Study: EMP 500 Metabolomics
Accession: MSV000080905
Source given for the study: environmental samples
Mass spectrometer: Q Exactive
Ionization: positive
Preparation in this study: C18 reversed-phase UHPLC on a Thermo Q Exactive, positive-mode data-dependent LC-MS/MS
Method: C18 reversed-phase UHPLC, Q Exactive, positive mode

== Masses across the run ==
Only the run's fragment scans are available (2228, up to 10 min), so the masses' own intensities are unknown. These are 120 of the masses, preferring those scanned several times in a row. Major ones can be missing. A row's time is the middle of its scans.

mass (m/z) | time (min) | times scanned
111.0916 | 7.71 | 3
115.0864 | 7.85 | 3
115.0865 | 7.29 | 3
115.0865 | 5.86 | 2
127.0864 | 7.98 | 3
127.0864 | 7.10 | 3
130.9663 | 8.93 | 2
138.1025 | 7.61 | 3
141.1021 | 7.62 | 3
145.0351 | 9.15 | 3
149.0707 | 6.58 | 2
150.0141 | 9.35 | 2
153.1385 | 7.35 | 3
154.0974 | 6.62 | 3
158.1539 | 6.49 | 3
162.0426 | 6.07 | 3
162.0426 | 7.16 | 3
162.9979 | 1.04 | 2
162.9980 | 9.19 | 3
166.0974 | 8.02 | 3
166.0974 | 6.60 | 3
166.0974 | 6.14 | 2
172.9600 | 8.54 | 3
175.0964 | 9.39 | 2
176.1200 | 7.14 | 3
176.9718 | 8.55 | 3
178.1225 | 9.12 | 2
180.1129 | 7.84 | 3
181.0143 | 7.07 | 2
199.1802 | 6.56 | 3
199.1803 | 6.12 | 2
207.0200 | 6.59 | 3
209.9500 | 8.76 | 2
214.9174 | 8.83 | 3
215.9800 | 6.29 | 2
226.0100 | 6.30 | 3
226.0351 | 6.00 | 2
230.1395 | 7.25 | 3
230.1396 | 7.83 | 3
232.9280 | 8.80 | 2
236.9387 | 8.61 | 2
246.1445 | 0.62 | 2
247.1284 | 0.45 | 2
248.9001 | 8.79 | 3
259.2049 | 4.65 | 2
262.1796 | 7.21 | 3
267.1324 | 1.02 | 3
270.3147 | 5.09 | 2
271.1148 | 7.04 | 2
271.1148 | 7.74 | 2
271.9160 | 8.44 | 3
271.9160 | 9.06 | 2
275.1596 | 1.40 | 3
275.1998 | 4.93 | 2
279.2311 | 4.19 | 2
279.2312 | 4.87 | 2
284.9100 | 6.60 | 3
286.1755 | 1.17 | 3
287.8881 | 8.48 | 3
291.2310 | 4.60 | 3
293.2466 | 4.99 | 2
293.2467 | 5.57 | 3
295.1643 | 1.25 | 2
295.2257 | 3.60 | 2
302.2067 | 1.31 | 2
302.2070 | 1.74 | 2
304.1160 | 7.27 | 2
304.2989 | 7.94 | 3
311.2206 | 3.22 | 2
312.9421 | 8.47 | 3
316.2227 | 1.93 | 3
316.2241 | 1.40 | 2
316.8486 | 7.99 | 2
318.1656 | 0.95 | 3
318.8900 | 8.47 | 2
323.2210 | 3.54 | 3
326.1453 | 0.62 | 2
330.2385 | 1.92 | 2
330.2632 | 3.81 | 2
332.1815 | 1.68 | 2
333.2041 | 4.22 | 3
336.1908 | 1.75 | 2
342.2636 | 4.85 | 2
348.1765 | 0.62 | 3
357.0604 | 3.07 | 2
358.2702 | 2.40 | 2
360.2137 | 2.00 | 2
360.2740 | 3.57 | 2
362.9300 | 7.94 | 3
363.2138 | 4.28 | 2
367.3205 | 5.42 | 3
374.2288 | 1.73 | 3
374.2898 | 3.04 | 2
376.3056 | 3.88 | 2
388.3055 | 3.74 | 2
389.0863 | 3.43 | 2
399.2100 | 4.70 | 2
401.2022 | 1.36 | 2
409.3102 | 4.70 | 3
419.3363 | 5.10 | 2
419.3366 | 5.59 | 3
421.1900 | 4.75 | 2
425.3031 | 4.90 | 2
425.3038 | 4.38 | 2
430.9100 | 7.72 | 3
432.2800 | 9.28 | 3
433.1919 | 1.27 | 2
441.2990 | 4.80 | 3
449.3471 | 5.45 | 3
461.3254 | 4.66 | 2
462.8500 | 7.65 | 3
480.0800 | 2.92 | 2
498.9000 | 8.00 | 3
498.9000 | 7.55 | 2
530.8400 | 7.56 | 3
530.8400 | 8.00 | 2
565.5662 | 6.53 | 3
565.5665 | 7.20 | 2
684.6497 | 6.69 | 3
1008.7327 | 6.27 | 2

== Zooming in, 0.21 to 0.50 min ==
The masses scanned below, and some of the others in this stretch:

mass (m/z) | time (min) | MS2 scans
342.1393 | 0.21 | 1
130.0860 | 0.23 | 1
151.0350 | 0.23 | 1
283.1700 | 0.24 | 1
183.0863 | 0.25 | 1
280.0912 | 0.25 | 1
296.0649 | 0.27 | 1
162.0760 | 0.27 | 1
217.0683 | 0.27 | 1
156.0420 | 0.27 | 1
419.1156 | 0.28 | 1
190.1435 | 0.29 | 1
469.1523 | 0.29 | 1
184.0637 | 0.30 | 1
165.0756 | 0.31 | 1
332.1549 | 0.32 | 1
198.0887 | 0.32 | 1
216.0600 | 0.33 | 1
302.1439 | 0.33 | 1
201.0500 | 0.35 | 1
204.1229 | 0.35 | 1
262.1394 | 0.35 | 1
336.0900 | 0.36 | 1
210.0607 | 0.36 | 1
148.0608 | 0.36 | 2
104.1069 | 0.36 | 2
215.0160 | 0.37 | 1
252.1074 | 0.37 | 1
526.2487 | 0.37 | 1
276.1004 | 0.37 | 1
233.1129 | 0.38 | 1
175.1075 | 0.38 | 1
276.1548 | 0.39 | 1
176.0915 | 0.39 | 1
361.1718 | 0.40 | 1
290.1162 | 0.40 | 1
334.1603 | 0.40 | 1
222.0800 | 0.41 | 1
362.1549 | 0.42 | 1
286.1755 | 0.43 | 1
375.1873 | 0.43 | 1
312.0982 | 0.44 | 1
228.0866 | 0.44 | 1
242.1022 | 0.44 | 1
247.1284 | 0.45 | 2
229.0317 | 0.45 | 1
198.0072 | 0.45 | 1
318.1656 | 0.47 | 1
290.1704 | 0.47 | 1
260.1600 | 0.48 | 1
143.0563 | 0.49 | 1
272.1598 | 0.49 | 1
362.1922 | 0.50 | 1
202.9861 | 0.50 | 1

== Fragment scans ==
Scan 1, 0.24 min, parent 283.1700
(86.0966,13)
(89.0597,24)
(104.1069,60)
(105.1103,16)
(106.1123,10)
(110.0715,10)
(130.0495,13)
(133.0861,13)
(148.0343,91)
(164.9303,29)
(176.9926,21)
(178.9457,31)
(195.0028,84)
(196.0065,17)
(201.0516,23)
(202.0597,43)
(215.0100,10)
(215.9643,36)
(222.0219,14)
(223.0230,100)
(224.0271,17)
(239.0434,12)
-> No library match. No formula scored well. Low-mass fragments fit 133.0861 C6H13O3+, 104.1069 C5H14NO+, 89.0597 C4H9O2+, 86.0966 C5H12N+. Possible markers: 104.1069 (choline), 89.0597 (polyethylene glycol unit).

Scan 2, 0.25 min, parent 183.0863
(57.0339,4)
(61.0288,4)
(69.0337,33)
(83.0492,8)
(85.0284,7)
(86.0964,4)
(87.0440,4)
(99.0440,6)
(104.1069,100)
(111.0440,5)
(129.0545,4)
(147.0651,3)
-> [M+H]+ of C6H14O6; probably Mannitol, OCC(O)C(O)C(O)C(O)CO or a near isomer. Much of the strong signal is not assigned to this ion.

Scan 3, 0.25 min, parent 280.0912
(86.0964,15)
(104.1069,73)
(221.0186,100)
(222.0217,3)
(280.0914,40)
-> Glycero-3-phosphocholine, C[N+](C)(C)CCOP(=O)([O-])OCC(O)CO; C8H20NO6P, [M+Na]+. No standard was run. Confidence 0.98. Likely class: Glycerophospholipids.
Peak assignments: m/z 280.0914 C8H20NNaO6P+ (precursor); m/z 221.0186 C5H11NaO6P+ from *CCOP(=O)([O-])OCC(O)CO; m/z 104.1069 C5H14NO+ choline; m/z 86.0964 C5H12N+
Candidates for C8H20NO6P [M+Na]+, with the chance of each: Glycero-3-phosphocholine, C[N+](C)(C)CCOP(=O)([O-])OCC(O)CO, p=0.98; none of these, p=0.02

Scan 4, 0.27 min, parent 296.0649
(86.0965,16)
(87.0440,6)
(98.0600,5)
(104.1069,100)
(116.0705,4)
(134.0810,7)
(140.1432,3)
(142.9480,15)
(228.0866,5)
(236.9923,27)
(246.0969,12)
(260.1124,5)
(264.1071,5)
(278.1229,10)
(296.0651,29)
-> Appears at about the same time as scan 3, and the two masses fit one molecule, C8H20NO6P, as [M+Na]+ there and [M+K]+ here. Likely Glycero-3-phosphocholine, C[N+](C)(C)CCOP(=O)([O-])OCC(O)CO (C8H20NO6P, [M+K]+). Confidence 0.81. Likely class: Glycerophospholipids.
Peak assignments: m/z 296.0651 C8H20KNO6P+ (precursor); m/z 236.9923 C5H11KO6P+ from *CCOP(=O)([O-])OCC(O)CO; m/z 134.0810 C5H12NO3+; m/z 104.1069 C5H14NO+ choline; m/z 98.0600 C5H8NO+; m/z 87.0440 C4H7O2+; m/z 86.0965 C5H12N+
Candidates for C8H20NO6P [M+K]+, with the chance of each: Glycero-3-phosphocholine, C[N+](C)(C)CCOP(=O)([O-])OCC(O)CO, p=0.81; none of these, p=0.19

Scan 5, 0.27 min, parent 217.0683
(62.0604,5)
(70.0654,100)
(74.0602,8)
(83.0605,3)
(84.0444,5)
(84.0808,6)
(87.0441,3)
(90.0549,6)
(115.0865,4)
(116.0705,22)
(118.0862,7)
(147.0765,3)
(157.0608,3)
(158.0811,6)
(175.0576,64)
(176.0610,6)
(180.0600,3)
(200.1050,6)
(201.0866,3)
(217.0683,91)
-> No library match. No formula scored well. Losses from the precursor: C2H2O to 175.0576. Low-mass fragments fit 74.0602 C3H8NO+, 70.0654 C4H8N+. Possible markers: 70.0654 (proline immonium).

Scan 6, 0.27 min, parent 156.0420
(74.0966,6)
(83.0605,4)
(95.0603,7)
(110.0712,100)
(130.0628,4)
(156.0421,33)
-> Tentative composition C3H11NO4P+. A better scan would help confirm this. Much of the strong signal is not assigned to this ion.

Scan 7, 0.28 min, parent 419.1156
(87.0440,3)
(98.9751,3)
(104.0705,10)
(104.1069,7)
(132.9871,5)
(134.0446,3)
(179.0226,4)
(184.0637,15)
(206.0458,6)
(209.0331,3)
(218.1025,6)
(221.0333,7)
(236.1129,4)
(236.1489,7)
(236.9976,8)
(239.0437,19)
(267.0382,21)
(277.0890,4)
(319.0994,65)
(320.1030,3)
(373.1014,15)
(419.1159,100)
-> Likely metal adduct ion. Confidence 0.57.

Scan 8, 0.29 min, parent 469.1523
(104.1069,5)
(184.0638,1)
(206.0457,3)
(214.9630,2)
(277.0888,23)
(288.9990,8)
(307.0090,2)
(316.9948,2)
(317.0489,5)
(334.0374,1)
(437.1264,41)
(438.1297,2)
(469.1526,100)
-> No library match. No formula scored well. Losses from the precursor: CH4O to 437.1264. Low-mass fragments fit 104.1069 C5H14NO+.

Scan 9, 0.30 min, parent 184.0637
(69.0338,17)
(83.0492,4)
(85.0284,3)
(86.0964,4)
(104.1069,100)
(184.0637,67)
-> Likely choline sulfate, C[N+](C)(C)CCOS(=O)(=O)[O-] (C5H13NO4S, [M+H]+). Confidence 0.71.
Peak assignments: m/z 184.0637 C5H14NO4S+ (precursor); m/z 104.1069 C5H14NO+ choline; m/z 69.0338 C4H5O+
Candidates for C5H13NO4S [M+H]+, with the chance of each: choline sulfate, C[N+](C)(C)CCOS(=O)(=O)[O-], p=0.71; none of these, p=0.29

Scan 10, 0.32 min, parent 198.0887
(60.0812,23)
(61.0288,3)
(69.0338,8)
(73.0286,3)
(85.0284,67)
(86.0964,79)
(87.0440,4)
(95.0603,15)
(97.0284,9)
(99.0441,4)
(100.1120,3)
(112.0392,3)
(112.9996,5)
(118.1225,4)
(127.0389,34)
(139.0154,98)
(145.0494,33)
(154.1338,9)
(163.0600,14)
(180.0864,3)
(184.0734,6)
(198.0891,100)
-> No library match. Tentative formulas, best first: C6H17NO4P+, score 0.42. Losses from the precursor: C3H9N to 139.0154. Low-mass fragments fit 97.0284 C5H5O2+, 95.0603 C5H7N2+, 86.0964 C5H12N+, 85.0284 C4H5O2+, 69.0338 C4H5O+, 60.0812 C3H10N+. Possible markers: 85.0284 (the acylcarnitine marker).

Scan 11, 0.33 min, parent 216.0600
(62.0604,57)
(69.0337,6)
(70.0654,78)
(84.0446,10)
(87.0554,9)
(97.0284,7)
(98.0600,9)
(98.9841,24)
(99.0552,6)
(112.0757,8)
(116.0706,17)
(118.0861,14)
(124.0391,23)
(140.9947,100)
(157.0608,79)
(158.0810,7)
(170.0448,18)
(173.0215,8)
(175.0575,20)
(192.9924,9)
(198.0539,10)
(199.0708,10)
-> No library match. No formula scored well. Low-mass fragments fit 157.0608 C6H9N2O3+, 116.0706 C5H10NO2+, 99.0552 C4H7N2O+, 87.0554 C3H7N2O+, 84.0446 C4H6NO+, 62.0604 C2H8NO+.

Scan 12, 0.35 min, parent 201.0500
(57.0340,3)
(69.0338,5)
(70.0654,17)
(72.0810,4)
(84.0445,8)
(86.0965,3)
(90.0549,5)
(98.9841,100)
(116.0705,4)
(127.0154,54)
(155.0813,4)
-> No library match. No formula scored well. Low-mass fragments fit 90.0549 C3H8NO2+, 84.0445 C4H6NO+, 70.0654 C4H8N+. Possible markers: 70.0654 (proline immonium).

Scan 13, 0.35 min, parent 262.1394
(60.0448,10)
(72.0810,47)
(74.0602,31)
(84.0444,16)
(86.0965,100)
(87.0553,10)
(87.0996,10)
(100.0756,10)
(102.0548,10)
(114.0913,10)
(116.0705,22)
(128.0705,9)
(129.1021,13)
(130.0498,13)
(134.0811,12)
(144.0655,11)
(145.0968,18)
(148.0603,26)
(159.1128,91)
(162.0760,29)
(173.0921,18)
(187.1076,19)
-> C10H20N3O5+; most likely C10H19N3O5 as [M+H]+. No structure assigned. Confidence 0.99.
Peak assignments: m/z 187.1076 C8H15N2O3+ loss of C2H5NO2; m/z 173.0921 C7H13N2O3+ loss of C3H7NO2; m/z 162.0760 C6H12NO4+; m/z 159.1128 C7H15N2O2+; m/z 148.0603 C5H10NO4+; m/z 145.0968 C6H13N2O2+; m/z 144.0655 C6H10NO3+; m/z 134.0811 C5H12NO3+; m/z 130.0498 C5H8NO3+; m/z 129.1021 C6H13N2O+; m/z 128.0705 C6H10NO2+; m/z 116.0705 C5H10NO2+; m/z 114.0913 C6H12NO+; m/z 102.0548 C4H8NO2+; m/z 100.0756 C5H10NO+; m/z 87.0553 C3H7N2O+; m/z 86.0965 C5H12N+; m/z 84.0444 C4H6NO+; m/z 74.0602 C3H8NO+; m/z 72.0810 C4H10N+; m/z 60.0448 C2H6NO+

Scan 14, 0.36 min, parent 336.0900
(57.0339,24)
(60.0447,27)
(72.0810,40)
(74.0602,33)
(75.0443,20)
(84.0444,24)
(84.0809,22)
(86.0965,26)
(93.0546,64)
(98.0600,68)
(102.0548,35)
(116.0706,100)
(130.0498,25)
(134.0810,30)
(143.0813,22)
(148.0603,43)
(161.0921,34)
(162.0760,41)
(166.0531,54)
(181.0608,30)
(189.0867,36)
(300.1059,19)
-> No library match. No formula scored well. Low-mass fragments fit 161.0921 C6H13N2O3+, 143.0813 C6H11N2O2+, 134.0810 C5H12NO3+, 130.0498 C5H8NO3+, 116.0706 C5H10NO2+, 102.0548 C4H8NO2+, 98.0600 C5H8NO+, 93.0546 C3H9O3+, 86.0965 C5H12N+, 84.0809 C5H10N+, 84.0444 C4H6NO+, 75.0443 C3H7O2+, 74.0602 C3H8NO+, 72.0810 C4H10N+, 60.0447 C2H6NO+, 57.0339 C3H5O+. Possible markers: 86.0965 (leucine or isoleucine immonium), 84.0809 (lysine or pipecolate immonium), 84.0444 (glutamate or glutamine fragment).

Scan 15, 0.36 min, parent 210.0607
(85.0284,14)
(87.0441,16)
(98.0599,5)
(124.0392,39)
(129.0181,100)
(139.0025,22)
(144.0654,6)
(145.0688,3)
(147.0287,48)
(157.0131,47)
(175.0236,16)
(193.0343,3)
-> Likely Citric acid, O=C(O)CC(O)(CC(=O)O)C(=O)O (C6H8O7, [M+NH4]+). Confidence 0.89. Likely class: Carboxylic acids and derivatives.
Peak assignments: m/z 175.0236 C6H7O6+ loss of H2O + NH3; m/z 157.0131 C6H5O5+ loss of 2 H2O + NH3; m/z 147.0287 C5H7O5+ loss of CH5NO2; m/z 129.0181 C5H5O4+; m/z 87.0441 C4H7O2+; m/z 85.0284 C4H5O2+
Candidates for C6H8O7 [M+NH4]+, with the chance of each: Citric acid, O=C(O)CC(O)(CC(=O)O)C(=O)O, p=0.89; none of these, p=0.11

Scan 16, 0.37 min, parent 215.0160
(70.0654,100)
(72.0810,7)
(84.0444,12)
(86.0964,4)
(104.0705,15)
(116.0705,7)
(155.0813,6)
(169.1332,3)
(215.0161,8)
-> Elutes with scan 15, and together they fit one molecule, C6H8O7, as [M+NH4]+ there and [M+Na]+ here. From this scan alone: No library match. No formula scored well.

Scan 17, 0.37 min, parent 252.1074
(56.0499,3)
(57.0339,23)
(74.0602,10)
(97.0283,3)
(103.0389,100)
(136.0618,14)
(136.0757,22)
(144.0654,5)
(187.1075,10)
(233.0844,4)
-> Tentative composition C9H18NO7+. Confidence 0.51.
Peak assignments: m/z 144.0654 C6H10NO3+; m/z 136.0757 C8H10NO+; m/z 103.0389 C4H7O3+; m/z 74.0602 C3H8NO+; m/z 57.0339 C3H5O+

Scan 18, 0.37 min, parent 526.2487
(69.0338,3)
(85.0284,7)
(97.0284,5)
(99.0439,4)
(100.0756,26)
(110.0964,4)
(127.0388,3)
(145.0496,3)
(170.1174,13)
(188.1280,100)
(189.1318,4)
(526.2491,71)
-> Tentative composition C22H40NO13+. Confidence 0.67.
Peak assignments: m/z 526.2491 C22H40NO13+ (precursor); m/z 188.1280 C9H18NO3+; m/z 170.1174 C9H16NO2+; m/z 100.0756 C5H10NO+; m/z 99.0439 C5H7O2+; m/z 97.0284 C5H5O2+; m/z 85.0284 C4H5O2+

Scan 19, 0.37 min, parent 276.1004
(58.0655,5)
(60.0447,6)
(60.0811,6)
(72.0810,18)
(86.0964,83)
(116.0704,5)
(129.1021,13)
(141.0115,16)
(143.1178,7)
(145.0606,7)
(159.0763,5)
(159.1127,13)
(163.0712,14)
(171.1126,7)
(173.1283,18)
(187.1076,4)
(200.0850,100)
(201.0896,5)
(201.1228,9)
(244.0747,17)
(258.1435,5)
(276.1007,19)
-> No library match. Tentative formulas, best first: C10H18N3O4S+, score 0.61. If right, neutral C10H17N3O4S, [M+H]+. Assuming C10H18N3O4S+: peaks explained: 244.0747 C9H14N3O3S+, 201.1228 C9H17N2O3+, 200.0850 C8H14N3OS+, 187.1076 C8H15N2O3+, 173.1283 C8H17N2O2+, 171.1126 C8H15N2O2+, 163.0712 C5H11N2O4+, 159.1127 C7H15N2O2+, 159.0763 C6H11N2O3+, 145.0606 C5H9N2O3+, 143.1178 C7H15N2O+, 141.0115 C5H5N2OS+, 129.1021 C6H13N2O+, 116.0704 C5H10NO2+, 86.0964 C5H12N+, 72.0810 C4H10N+, 60.0811 C3H10N+, 60.0447 C2H6NO+, 58.0655 C3H8N+. Losses from the precursor: CH4O to 244.0747.

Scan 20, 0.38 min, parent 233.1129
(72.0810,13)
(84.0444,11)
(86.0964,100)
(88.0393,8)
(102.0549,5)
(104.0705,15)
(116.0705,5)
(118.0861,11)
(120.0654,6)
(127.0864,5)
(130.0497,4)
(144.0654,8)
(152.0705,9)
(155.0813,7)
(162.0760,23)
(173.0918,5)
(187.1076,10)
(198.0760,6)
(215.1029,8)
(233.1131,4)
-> C9H17N2O5+; most likely C9H16N2O5 as [M+H]+. No structure assigned. Confidence 0.95. Likely class: Carboxylic acids and derivatives.
Peak assignments: m/z 233.1131 C9H17N2O5+ (precursor); m/z 215.1029 C9H15N2O4+ loss of H2O; m/z 198.0760 C9H12NO4+ loss of H2O + NH3; m/z 187.1076 C8H15N2O3+ loss of CH2O2; m/z 173.0918 C7H13N2O3+ loss of C2H4O2; m/z 162.0760 C6H12NO4+ loss of C3H5NO; m/z 155.0813 C7H11N2O2+ loss of C2H6O3; m/z 152.0705 C8H10NO2+; m/z 144.0654 C6H10NO3+ loss of C3H7NO2; m/z 130.0497 C5H8NO3+; m/z 127.0864 C6H11N2O+; m/z 120.0654 C4H10NO3+; m/z 118.0861 C5H12NO2+; m/z 116.0705 C5H10NO2+; m/z 104.0705 C4H10NO2+; m/z 102.0549 C4H8NO2+; m/z 88.0393 C3H6NO2+; m/z 86.0964 C5H12N+; m/z 84.0444 C4H6NO+; m/z 72.0810 C4H10N+

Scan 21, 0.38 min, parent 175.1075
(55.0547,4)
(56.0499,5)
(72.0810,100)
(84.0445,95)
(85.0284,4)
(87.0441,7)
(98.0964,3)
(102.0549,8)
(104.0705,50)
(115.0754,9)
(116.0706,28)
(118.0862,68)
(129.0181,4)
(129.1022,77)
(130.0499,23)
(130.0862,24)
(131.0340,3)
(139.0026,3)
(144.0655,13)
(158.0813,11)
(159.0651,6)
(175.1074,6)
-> C7H15N2O3+; most likely C7H14N2O3 as [M+H]+. No structure assigned. Confidence 0.93.
Peak assignments: m/z 175.1074 C7H15N2O3+ (precursor); m/z 158.0813 C7H12NO3+ loss of NH3; m/z 144.0655 C6H10NO3+ loss of CH5N; m/z 130.0862 C6H12NO2+ loss of CH3NO; m/z 130.0499 C5H8NO3+ loss of C2H7N; m/z 129.1022 C6H13N2O+ loss of CH2O2; m/z 118.0862 C5H12NO2+ loss of C2H3NO; m/z 116.0706 C5H10NO2+ loss of C2H5NO; m/z 115.0754 C6H11O2+ loss of CH4N2O; m/z 104.0705 C4H10NO2+ loss of C3H5NO; m/z 102.0549 C4H8NO2+ loss of C3H7NO; m/z 87.0441 C4H7O2+ loss of C3H8N2O; m/z 84.0445 C4H6NO+ loss of C3H9NO2; m/z 72.0810 C4H10N+; m/z 56.0499 C3H6N+; m/z 55.0547 C4H7+

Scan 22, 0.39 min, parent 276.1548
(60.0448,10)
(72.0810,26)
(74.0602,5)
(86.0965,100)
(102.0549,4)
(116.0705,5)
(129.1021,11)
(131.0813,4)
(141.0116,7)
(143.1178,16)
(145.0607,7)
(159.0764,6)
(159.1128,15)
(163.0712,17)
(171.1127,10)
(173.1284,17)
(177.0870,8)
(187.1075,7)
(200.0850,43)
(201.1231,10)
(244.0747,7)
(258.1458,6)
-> C11H22N3O5+; most likely C11H21N3O5 as [M+H]+. No structure assigned. Confidence 1.00.
Peak assignments: m/z 258.1458 C11H20N3O4+ loss of H2O; m/z 201.1231 C9H17N2O3+ loss of C2H5NO2; m/z 187.1075 C8H15N2O3+ loss of C3H7NO2; m/z 177.0870 C6H13N2O4+ loss of C5H9NO; m/z 173.1284 C8H17N2O2+; m/z 171.1127 C8H15N2O2+; m/z 163.0712 C5H11N2O4+; m/z 159.1128 C7H15N2O2+; m/z 159.0764 C6H11N2O3+; m/z 145.0607 C5H9N2O3+; m/z 143.1178 C7H15N2O+; m/z 131.0813 C5H11N2O2+; m/z 129.1021 C6H13N2O+; m/z 116.0705 C5H10NO2+; m/z 102.0549 C4H8NO2+; m/z 86.0965 C5H12N+; m/z 74.0602 C3H8NO+; m/z 72.0810 C4H10N+; m/z 60.0448 C2H6NO+

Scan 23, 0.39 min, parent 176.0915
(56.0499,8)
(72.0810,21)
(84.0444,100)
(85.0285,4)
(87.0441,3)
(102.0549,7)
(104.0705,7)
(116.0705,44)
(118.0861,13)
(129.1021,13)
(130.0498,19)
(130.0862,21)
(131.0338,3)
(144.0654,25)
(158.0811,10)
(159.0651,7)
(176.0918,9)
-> [M+H]+ of C7H13NO4; best candidate, uncertain: dimethyl 2-aminopentanedioate, COC(=O)CCC(N)C(=O)OC. Confidence 0.65. Likely class: Carboxylic acids and derivatives.
Peak assignments: m/z 176.0918 C7H14NO4+ (precursor); m/z 159.0651 C7H11O4+ loss of NH3; m/z 158.0811 C7H12NO3+ loss of H2O; m/z 144.0654 C6H10NO3+ loss of CH4O; m/z 130.0862 C6H12NO2+ loss of CH2O2; m/z 130.0498 C5H8NO3+ loss of C2H6O; m/z 118.0861 C5H12NO2+ loss of C2H2O2; m/z 116.0705 C5H10NO2+ loss of C2H4O2; m/z 104.0705 C4H10NO2+ loss of C3H4O2; m/z 102.0549 C4H8NO2+ loss of C3H6O2; m/z 84.0444 C4H6NO+ loss of C3H8O3; m/z 72.0810 C4H10N+; m/z 56.0499 C3H6N+
Candidates for C7H13NO4 [M+H]+, with the chance of each: dimethyl 2-aminopentanedioate, COC(=O)CCC(N)C(=O)OC, p=0.65; none of these, p=0.35

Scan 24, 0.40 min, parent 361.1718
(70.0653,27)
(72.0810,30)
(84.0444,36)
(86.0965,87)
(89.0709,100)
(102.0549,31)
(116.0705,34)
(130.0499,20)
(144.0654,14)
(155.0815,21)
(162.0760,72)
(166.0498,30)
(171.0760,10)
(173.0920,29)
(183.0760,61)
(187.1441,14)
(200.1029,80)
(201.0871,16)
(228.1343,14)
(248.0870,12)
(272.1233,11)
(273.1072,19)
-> C14H25N4O7+; most likely C14H24N4O7 as [M+H]+. No structure assigned. A better scan would help confirm this. Confidence 0.86.
Peak assignments: m/z 273.1072 C11H17N2O6+ loss of C3H8N2O; m/z 272.1233 C11H18N3O5+ loss of C3H7NO2; m/z 248.0870 C8H14N3O6+; m/z 228.1343 C10H18N3O3+; m/z 201.0871 C8H13N2O4+; m/z 200.1029 C8H14N3O3+; m/z 187.1441 C9H19N2O2+; m/z 183.0760 C8H11N2O3+; m/z 173.0920 C7H13N2O3+; m/z 171.0760 C7H11N2O3+; m/z 166.0498 C8H8NO3+; m/z 162.0760 C6H12NO4+; m/z 155.0815 C7H11N2O2+; m/z 144.0654 C6H10NO3+; m/z 130.0499 C5H8NO3+; m/z 116.0705 C5H10NO2+; m/z 102.0549 C4H8NO2+; m/z 89.0709 C3H9N2O+; m/z 86.0965 C5H12N+; m/z 84.0444 C4H6NO+; m/z 72.0810 C4H10N+; m/z 70.0653 C4H8N+
Candidates for C14H24N4O7 [M+H]+, with the chance of each: Glu-Val-Asn, CC(C)C(NC(=O)C(N)CCC(=O)O)C(=O)NC(CC(N)=O)C(=O)O, p=0.07; Glu-Asn-Val, CC(C)C(NC(=O)C(CC(N)=O)NC(=O)C(N)CCC(=O)O)C(=O)O, p=0.03; none of these, p=0.90

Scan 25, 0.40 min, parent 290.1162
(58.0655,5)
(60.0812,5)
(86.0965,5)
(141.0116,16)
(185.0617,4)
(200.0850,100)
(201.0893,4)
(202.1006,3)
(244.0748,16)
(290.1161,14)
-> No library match. Tentative formulas, best first: C11H20N3O4S+, score 0.52. If right, neutral C11H19N3O4S, [M+H]+. Assuming C11H20N3O4S+: peaks explained: 244.0748 C9H14N3O3S+, 200.0850 C8H14N3OS+, 141.0116 C5H5N2OS+, 86.0965 C5H12N+, 60.0812 C3H10N+, 58.0655 C3H8N+. Losses from the precursor: C2H6O to 244.0748.

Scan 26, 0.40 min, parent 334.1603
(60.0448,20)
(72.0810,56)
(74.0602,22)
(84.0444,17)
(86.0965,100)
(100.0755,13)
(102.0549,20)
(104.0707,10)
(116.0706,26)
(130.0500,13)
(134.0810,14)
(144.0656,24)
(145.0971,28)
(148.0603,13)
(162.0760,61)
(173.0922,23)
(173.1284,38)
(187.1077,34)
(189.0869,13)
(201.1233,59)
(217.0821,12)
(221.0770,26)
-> C13H24N3O7+; most likely C13H23N3O7 as [M+H]+. No structure assigned. Confidence 1.00.
Peak assignments: m/z 221.0770 C7H13N2O6+; m/z 217.0821 C8H13N2O5+; m/z 201.1233 C9H17N2O3+; m/z 189.0869 C7H13N2O4+; m/z 187.1077 C8H15N2O3+; m/z 173.1284 C8H17N2O2+; m/z 173.0922 C7H13N2O3+; m/z 162.0760 C6H12NO4+; m/z 148.0603 C5H10NO4+; m/z 145.0971 C6H13N2O2+; m/z 144.0656 C6H10NO3+; m/z 134.0810 C5H12NO3+; m/z 130.0500 C5H8NO3+; m/z 116.0706 C5H10NO2+; m/z 104.0707 C4H10NO2+; m/z 102.0549 C4H8NO2+; m/z 100.0755 C5H10NO+; m/z 86.0965 C5H12N+; m/z 84.0444 C4H6NO+; m/z 74.0602 C3H8NO+; m/z 72.0810 C4H10N+; m/z 60.0448 C2H6NO+

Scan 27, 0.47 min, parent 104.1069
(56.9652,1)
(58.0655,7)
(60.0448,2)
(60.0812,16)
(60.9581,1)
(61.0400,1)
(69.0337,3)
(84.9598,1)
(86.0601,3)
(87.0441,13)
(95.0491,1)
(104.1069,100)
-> Choline, C[N+](C)(C)CCO; C5H14NO, [M]+. No standard was run. Confidence 0.95.
Peak assignments: m/z 104.1069 C5H14NO+ (precursor); m/z 60.0812 C3H10N+ protonated trimethylamine; m/z 60.0448 C2H6NO+ loss of C3H8; m/z 58.0655 C3H8N+ dimethyliminium
Candidates for C5H14NO [M]+, with the chance of each: Choline, C[N+](C)(C)CCO, p=0.95; none of these, p=0.05

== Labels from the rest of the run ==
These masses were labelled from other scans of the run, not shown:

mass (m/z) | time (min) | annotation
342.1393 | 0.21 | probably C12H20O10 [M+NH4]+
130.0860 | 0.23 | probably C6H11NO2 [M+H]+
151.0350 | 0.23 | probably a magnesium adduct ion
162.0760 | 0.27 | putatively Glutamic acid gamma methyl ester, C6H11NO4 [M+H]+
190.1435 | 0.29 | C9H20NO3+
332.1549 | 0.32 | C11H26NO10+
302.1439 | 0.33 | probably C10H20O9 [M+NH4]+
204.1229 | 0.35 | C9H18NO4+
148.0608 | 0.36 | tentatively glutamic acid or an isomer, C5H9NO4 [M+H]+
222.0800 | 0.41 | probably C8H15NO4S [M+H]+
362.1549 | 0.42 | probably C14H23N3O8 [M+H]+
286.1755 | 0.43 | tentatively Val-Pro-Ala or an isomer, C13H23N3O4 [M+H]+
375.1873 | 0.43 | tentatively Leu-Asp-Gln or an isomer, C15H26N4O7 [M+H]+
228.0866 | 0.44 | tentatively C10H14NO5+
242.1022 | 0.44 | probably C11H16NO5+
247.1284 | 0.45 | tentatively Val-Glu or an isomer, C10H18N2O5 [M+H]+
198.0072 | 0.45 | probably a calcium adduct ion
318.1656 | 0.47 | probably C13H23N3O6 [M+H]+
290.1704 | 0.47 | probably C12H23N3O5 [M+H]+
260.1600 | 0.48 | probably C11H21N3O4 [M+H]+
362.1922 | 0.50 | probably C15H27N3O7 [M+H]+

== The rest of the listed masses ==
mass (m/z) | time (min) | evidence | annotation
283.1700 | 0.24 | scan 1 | unknown
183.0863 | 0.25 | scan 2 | likely Mannitol or an isomer, C6H14O6 [M+H]+ (the spectrum may be mixed)
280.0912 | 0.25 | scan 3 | Glycero-3-phosphocholine, C8H20NO6P [M+Na]+
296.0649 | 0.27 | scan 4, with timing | probably [M+K]+ of the molecule that gives 280.0912 (Glycero-3-phosphocholine)
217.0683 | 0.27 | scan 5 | unknown
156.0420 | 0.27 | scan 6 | tentatively C3H11NO4P+ (the spectrum may be mixed)
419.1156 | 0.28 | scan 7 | probably a metal adduct ion
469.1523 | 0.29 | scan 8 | unknown
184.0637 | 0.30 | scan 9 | likely choline sulfate, C5H13NO4S [M+H]+
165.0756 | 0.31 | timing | probably [M+H-H2O]+ of the molecule that gives 183.0863 (likely Mannitol or an isomer)
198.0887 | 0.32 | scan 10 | unknown
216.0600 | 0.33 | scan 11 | unknown
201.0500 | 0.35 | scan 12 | unknown
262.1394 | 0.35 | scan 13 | probably C10H19N3O5 [M+H]+
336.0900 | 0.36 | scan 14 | unknown
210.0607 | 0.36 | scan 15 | likely Citric acid, C6H8O7 [M+NH4]+
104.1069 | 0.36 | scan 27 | Choline, C5H14NO [M]+
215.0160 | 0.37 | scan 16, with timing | probably [M+Na]+ of the molecule that gives 210.0607 (likely Citric acid)
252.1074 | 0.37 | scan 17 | tentatively C9H18NO7+
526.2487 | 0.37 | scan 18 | tentatively C22H40NO13+
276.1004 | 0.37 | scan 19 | unknown
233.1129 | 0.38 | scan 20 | probably C9H16N2O5 [M+H]+
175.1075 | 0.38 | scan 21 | probably C7H14N2O3 [M+H]+
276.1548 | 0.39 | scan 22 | probably C11H21N3O5 [M+H]+
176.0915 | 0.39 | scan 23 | tentatively dimethyl 2-aminopentanedioate, C7H13NO4 [M+H]+
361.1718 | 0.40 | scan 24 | probably C14H24N4O7 [M+H]+
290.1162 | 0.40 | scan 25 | unknown
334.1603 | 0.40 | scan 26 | probably C13H23N3O7 [M+H]+
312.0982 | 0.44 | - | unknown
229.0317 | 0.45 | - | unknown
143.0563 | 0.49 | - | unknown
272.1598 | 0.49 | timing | probably [M+H-H2O]+ of the molecule that gives 290.1704 (C12H23N3O5)
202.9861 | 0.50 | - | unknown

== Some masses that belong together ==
- At 0.25 min, 2 masses probably come from one molecule, likely Mannitol or an isomer (C6H14O6): 183.0863 [M+H]+ and 165.0756 [M+H-H2O]+.
- At 0.25 min, 2 masses probably come from one molecule, Glycero-3-phosphocholine (C8H20NO6P): 280.0912 [M+Na]+ and 296.0649 [M+K]+.
- At 0.36 min, 2 masses probably come from one molecule, likely Citric acid (C6H8O7): 210.0607 [M+NH4]+ and 215.0160 [M+Na]+.
- At 0.47 min, 2 masses probably come from one molecule, C12H23N3O5: 290.1704 [M+H]+ and 272.1598 [M+H-H2O]+.